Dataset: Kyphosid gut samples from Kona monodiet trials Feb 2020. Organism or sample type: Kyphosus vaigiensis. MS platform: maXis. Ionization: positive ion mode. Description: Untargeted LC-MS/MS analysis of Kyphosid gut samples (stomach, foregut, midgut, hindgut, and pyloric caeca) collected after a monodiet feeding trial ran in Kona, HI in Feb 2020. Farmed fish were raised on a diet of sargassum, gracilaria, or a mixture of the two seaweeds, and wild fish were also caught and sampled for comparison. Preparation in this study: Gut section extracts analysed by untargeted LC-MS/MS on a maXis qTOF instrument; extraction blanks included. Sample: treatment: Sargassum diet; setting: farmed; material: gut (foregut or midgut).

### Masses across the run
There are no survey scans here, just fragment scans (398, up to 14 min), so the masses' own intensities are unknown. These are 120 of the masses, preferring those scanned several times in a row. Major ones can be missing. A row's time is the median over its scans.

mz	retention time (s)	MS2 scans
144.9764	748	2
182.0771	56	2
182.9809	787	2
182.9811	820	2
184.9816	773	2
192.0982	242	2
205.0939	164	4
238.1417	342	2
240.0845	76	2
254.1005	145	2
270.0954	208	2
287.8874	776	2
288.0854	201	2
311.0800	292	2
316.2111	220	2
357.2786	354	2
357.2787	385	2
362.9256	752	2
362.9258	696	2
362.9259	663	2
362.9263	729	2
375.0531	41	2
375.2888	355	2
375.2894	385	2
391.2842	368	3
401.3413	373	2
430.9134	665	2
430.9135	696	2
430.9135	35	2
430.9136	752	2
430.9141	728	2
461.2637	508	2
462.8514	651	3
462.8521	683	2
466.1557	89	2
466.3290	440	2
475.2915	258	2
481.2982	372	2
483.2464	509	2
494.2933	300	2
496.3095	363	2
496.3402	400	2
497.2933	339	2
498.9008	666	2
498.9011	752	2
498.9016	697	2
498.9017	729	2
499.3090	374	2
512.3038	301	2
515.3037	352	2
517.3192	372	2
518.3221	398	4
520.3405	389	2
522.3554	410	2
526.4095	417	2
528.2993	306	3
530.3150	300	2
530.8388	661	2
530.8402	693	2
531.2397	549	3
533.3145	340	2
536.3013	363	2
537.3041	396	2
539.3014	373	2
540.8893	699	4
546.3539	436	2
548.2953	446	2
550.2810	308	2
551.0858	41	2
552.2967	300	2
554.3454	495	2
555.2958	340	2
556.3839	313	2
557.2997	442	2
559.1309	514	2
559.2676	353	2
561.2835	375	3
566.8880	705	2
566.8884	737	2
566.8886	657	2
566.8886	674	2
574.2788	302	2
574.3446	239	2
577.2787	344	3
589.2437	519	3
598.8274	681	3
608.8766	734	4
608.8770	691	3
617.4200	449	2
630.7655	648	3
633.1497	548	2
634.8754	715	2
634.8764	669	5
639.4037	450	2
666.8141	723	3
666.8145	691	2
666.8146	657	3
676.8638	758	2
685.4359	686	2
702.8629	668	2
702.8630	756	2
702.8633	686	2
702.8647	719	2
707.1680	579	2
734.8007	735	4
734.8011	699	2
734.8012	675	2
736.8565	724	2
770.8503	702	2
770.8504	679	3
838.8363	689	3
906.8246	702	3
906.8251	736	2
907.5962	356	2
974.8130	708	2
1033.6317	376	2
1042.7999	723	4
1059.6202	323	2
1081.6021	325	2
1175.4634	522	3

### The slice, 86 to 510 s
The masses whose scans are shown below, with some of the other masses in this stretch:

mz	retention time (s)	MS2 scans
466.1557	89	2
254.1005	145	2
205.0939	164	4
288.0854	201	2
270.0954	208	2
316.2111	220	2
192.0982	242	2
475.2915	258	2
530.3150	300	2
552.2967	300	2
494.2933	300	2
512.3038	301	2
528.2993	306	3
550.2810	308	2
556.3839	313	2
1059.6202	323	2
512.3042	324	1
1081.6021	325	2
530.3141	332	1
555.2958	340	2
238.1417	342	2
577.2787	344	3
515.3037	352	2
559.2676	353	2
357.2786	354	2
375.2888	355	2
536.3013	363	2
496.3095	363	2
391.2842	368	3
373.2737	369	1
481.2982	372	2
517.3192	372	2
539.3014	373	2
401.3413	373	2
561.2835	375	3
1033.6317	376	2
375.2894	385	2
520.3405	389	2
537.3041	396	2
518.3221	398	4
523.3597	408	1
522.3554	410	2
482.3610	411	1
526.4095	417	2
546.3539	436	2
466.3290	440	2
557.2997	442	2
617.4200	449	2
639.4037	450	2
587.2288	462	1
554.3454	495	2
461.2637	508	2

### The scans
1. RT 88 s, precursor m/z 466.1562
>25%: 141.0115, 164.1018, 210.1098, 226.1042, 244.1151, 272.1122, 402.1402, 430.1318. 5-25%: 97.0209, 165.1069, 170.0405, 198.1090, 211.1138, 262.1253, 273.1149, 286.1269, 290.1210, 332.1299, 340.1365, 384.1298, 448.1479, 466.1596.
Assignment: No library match. No confident formula. Losses from the precursor: CH2O2 + H2O to 402.1402.

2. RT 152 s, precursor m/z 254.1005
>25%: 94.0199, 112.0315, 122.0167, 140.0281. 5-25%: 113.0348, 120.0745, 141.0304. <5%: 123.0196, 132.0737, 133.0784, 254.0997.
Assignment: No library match. Ranked ion formulas (unconfirmed): C10H15F3NO3+, score 0.10.

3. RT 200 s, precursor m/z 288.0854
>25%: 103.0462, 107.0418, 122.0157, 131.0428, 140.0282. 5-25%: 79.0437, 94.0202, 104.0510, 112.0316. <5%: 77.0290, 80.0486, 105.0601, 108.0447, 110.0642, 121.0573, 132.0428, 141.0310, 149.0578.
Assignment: Tentative composition C15H14NO5+. This scan alone may not settle the call. Some main peaks are unassigned, so the spectrum may be mixed.

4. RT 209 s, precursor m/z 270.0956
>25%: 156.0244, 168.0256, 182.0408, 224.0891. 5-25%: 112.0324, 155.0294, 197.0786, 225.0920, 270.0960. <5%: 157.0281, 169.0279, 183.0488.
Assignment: Tentative composition C12H16NO6+. This scan alone may not settle the call. Some main peaks are unassigned, so the spectrum may be mixed.

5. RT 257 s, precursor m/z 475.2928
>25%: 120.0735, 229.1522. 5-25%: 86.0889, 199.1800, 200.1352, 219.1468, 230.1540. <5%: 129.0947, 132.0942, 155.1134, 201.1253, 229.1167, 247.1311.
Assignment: Tentative composition C25H39N4O5+. This scan alone may not settle the call. Some main peaks are unassigned, so the spectrum may be mixed.

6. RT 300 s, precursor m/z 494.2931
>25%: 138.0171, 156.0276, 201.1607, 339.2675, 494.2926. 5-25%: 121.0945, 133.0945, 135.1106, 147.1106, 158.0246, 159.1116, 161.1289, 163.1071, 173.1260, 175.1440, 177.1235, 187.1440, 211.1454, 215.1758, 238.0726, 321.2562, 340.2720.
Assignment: Tentative composition C27H44NO5S+. Possibly formed in the source.

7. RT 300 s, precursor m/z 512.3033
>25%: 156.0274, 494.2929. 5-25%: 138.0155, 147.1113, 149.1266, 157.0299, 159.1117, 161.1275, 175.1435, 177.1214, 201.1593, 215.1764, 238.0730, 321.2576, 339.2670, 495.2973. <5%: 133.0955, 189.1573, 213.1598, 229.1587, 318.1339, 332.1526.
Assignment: Tentative composition C27H46NO6S+. This ion alone may not settle the call. Some main peaks are unassigned, so the spectrum may be mixed.

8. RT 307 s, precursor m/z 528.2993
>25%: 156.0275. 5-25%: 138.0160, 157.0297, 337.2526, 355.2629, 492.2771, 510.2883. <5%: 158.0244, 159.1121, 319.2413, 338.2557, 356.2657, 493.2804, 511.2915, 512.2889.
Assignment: C27H46NO7S+; most likely C27H45NO7S as [M+H]+. No structure assigned.

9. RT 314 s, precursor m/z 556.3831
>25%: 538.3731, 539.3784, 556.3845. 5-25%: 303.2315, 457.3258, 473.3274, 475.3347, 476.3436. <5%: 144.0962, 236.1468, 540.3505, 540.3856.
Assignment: Tentative composition C30H54NO8+.
Peaks: 303.2315 C20H31O2+; 473.3274 C29H45O5+; 538.3731 C30H52NO7+; 556.3845 precursor

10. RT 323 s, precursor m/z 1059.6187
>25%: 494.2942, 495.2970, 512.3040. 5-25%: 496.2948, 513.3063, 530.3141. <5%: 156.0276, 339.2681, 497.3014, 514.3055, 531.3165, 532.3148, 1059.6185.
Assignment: Tentative composition C54H95N2O14S2+. Likely class: Steroids and steroid derivatives.
Peaks: 496.2948 C23H46NO8S+; 1059.6185 precursor
Candidates for C27H47NO7S [2M+H]+, with the chance of each: CC(CCC(=O)NC(CO)CS(=O)(=O)O)C1CCC2C3CCC4CC(O)CCC4(C)C3CC(O)C12C (0.11); CC(CCC(=O)NC(CO)CS(=O)(=O)O)C1CCC2C3C(O)CC4CC(O)CCC4(C)C3CCC12C (in silico) (0.10); CC(CCC(=O)N(C)CCS(=O)(=O)O)C1CCC2C3C(O)C(O)C4CC(O)CCC4(C)C3CCC12C (0.06); CC(CCC(=O)NCC(O)CS(=O)(=O)O)C1CCC2C3C(O)CC4CC(O)CCC4(C)C3CCC12C (in silico) (0.04); something else (0.69)

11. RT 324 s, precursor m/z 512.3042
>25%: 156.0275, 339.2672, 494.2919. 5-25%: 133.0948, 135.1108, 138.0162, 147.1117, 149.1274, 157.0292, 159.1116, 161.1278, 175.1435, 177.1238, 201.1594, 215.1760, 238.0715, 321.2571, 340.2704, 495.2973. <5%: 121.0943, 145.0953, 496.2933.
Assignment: Tentative composition C27H46NO6S+. This ion alone may not settle the call. Some main peaks are unassigned, so the spectrum may be mixed.

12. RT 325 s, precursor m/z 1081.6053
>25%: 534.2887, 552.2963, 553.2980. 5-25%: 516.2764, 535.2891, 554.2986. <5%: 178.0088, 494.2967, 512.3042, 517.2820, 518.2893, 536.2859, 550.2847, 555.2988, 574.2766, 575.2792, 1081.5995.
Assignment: The ion is C54H94N2NaO14S2+. Some main peaks are unassigned, so the spectrum may be mixed.

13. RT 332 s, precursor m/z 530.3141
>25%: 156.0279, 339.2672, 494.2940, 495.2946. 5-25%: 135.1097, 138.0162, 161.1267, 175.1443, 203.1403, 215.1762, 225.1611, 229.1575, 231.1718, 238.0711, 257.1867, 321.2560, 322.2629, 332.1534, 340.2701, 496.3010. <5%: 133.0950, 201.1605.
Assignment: The ion is C27H48NO7S+. This scan alone may not settle the call.

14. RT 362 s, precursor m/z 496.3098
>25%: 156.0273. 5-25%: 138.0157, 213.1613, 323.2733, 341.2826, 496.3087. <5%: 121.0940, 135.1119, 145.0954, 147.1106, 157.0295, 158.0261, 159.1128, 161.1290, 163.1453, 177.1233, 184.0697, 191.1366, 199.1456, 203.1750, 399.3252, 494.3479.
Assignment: Tentative composition C27H46NO5S+. This scan alone may not settle the call. Some main peaks are unassigned, so the spectrum may be mixed.

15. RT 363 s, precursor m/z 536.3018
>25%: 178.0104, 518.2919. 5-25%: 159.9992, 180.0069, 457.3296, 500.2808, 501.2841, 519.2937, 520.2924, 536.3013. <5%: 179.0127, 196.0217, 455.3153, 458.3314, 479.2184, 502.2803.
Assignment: [M+Na]+ of C27H47NO6S; best candidate, uncertain: CC(CCC(=O)NC(CO)CS(=O)(=O)O)C1CCC2C3CCC4CC(O)CCC4(C)C3CCC12C. Likely class: Steroids and steroid derivatives.
Peaks: 178.0104 C6H5NNaO4+; 457.3296 C27H46NaO4+; 518.2919 C27H45NNaO5S+; 536.3013 precursor
Candidates for C27H47NO6S [M+Na]+, with the chance of each: CC(CCC(=O)NC(CO)CS(=O)(=O)O)C1CCC2C3CCC4CC(O)CCC4(C)C3CCC12C (0.56); CC(CS(=O)(=O)O)NC(=O)CCC(C)C1CCC2C3CCC4CC(O)CCC4(C)C3CC(O)C12C (0.04); CC(CCC(=O)NCC(O)CS(=O)(=O)O)C1CCC2C3CCC4CC(O)CCC4(C)C3CCC12C (in silico) (0.04); something else (0.36)

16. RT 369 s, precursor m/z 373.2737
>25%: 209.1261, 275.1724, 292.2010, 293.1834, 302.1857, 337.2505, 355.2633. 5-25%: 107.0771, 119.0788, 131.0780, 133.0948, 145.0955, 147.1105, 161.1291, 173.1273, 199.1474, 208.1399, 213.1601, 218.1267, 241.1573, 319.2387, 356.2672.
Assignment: Tentative composition C24H37O3+. Some main peaks are unassigned, so the spectrum may be mixed.

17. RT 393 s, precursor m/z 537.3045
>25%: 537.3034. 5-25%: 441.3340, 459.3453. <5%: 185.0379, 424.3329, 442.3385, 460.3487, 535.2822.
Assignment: Tentative composition C29H45O9+. This scan alone may not settle the call.

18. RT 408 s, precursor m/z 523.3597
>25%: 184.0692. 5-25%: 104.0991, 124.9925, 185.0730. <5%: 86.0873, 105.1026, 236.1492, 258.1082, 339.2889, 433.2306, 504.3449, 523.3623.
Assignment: The ion is C26H53NO7P+. What was isolated is the M+1 isotope of that ion.

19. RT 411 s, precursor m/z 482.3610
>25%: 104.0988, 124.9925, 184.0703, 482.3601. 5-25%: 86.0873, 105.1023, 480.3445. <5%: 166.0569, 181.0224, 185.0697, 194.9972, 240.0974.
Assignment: The ion is C24H53NO6P+. Some main peaks are unassigned, so the spectrum may be mixed.

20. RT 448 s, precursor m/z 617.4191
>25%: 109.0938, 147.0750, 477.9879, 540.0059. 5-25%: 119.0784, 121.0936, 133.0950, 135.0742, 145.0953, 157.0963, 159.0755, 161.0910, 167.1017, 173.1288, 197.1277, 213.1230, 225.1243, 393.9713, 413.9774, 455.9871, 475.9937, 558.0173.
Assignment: Tentative composition C40H57O5+. This scan alone may not settle the call. Some main peaks are unassigned, so the spectrum may be mixed.

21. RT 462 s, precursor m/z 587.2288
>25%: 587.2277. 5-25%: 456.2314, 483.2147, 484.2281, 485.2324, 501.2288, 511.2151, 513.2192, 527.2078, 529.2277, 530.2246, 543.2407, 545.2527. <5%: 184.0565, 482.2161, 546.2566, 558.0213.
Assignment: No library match. No confident formula. Losses from the precursor: CO2 to 543.2407, C2H4O2 to 527.2078, C3H2O3 to 501.2288.

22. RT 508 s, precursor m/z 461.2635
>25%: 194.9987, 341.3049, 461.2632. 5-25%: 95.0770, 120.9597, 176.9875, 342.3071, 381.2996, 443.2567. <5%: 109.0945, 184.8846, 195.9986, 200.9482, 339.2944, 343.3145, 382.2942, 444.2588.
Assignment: The ion is C21H43NaO7P+.

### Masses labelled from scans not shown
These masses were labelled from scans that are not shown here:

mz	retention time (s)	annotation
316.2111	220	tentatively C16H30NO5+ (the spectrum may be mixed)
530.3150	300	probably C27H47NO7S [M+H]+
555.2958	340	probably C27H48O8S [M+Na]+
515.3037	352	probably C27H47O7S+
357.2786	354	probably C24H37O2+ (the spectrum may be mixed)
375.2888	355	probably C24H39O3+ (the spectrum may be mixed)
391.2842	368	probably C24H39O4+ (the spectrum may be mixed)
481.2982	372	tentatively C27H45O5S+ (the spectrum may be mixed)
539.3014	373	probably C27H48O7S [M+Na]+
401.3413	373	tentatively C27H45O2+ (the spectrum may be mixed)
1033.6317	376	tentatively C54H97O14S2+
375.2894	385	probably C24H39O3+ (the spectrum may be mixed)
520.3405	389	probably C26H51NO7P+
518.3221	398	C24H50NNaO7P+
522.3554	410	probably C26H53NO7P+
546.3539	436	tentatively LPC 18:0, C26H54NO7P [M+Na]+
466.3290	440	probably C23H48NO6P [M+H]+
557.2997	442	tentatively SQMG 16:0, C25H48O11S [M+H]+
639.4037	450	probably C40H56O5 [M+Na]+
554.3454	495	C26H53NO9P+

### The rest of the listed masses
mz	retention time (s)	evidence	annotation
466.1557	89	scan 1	unassigned
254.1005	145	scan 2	unassigned
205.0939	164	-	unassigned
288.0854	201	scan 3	tentatively C15H14NO5+ (the spectrum may be mixed)
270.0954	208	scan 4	tentatively C12H16NO6+ (the spectrum may be mixed)
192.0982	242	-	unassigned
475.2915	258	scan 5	tentatively C25H39N4O5+ (the spectrum may be mixed)
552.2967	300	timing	probably [M+Na]+ of the molecule that gives 530.3150 (C27H47NO7S)
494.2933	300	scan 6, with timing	probably [M+H-2H2O]+ of the molecule that gives 530.3150 (C27H47NO7S)
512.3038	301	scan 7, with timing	probably [M+H-H2O]+ of the molecule that gives 530.3150 (C27H47NO7S)
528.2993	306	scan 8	probably C27H45NO7S [M+H]+
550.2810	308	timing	probably [M+Na]+ of the molecule that gives 528.2993 (C27H45NO7S)
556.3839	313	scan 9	tentatively C30H54NO8+
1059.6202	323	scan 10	tentatively C54H95N2O14S2+
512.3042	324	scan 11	tentatively C27H46NO6S+ (the spectrum may be mixed)
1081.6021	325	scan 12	probably C54H94N2NaO14S2+ (the spectrum may be mixed)
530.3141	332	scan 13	probably C27H48NO7S+
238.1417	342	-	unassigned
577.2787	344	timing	probably [M+2Na-H]+ of the molecule that gives 555.2958 (C27H48O8S)
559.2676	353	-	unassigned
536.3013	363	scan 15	tentatively CC(CCC(=O)NC(CO)CS(=O)(=O)O)C1CCC2C3CCC4CC(O)CCC4(C)C3CCC12C, C27H47NO6S [M+Na]+
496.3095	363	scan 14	tentatively C27H46NO5S+ (the spectrum may be mixed)
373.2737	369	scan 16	tentatively C24H37O3+ (the spectrum may be mixed)
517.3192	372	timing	probably [M+H]+ of the molecule that gives 539.3014 (C27H48O7S)
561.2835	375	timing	probably [M+2Na-H]+ of the molecule that gives 539.3014 (C27H48O7S)
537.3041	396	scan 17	tentatively C29H45O9+
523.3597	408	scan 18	perhaps an isotope peak of C26H53NO7P+
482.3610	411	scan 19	probably C24H53NO6P+ (the spectrum may be mixed)
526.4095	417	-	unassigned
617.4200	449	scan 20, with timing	probably [M+H]+ of the molecule that gives 639.4037 (C40H56O5)
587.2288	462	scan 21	unassigned
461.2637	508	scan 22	probably C21H43NaO7P+

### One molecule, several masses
- At 300 s, 4 masses probably come from one molecule, C27H47NO7S: 530.3150 [M+H]+, 552.2967 [M+Na]+, 512.3038 [M+H-H2O]+ and 494.2933 [M+H-2H2O]+.
- At 306 s, 2 masses probably come from one molecule, C27H45NO7S: 528.2993 [M+H]+ and 550.2810 [M+Na]+.
- At 340 s, 2 masses probably come from one molecule, C27H48O8S: 555.2958 [M+Na]+ and 577.2787 [M+2Na-H]+.
- At 373 s, 3 masses probably come from one molecule, C27H48O7S: 539.3014 [M+Na]+, 517.3192 [M+H]+ and 561.2835 [M+2Na-H]+.
- At 450 s, 2 masses probably come from one molecule, C40H56O5: 639.4037 [M+Na]+ and 617.4200 [M+H]+.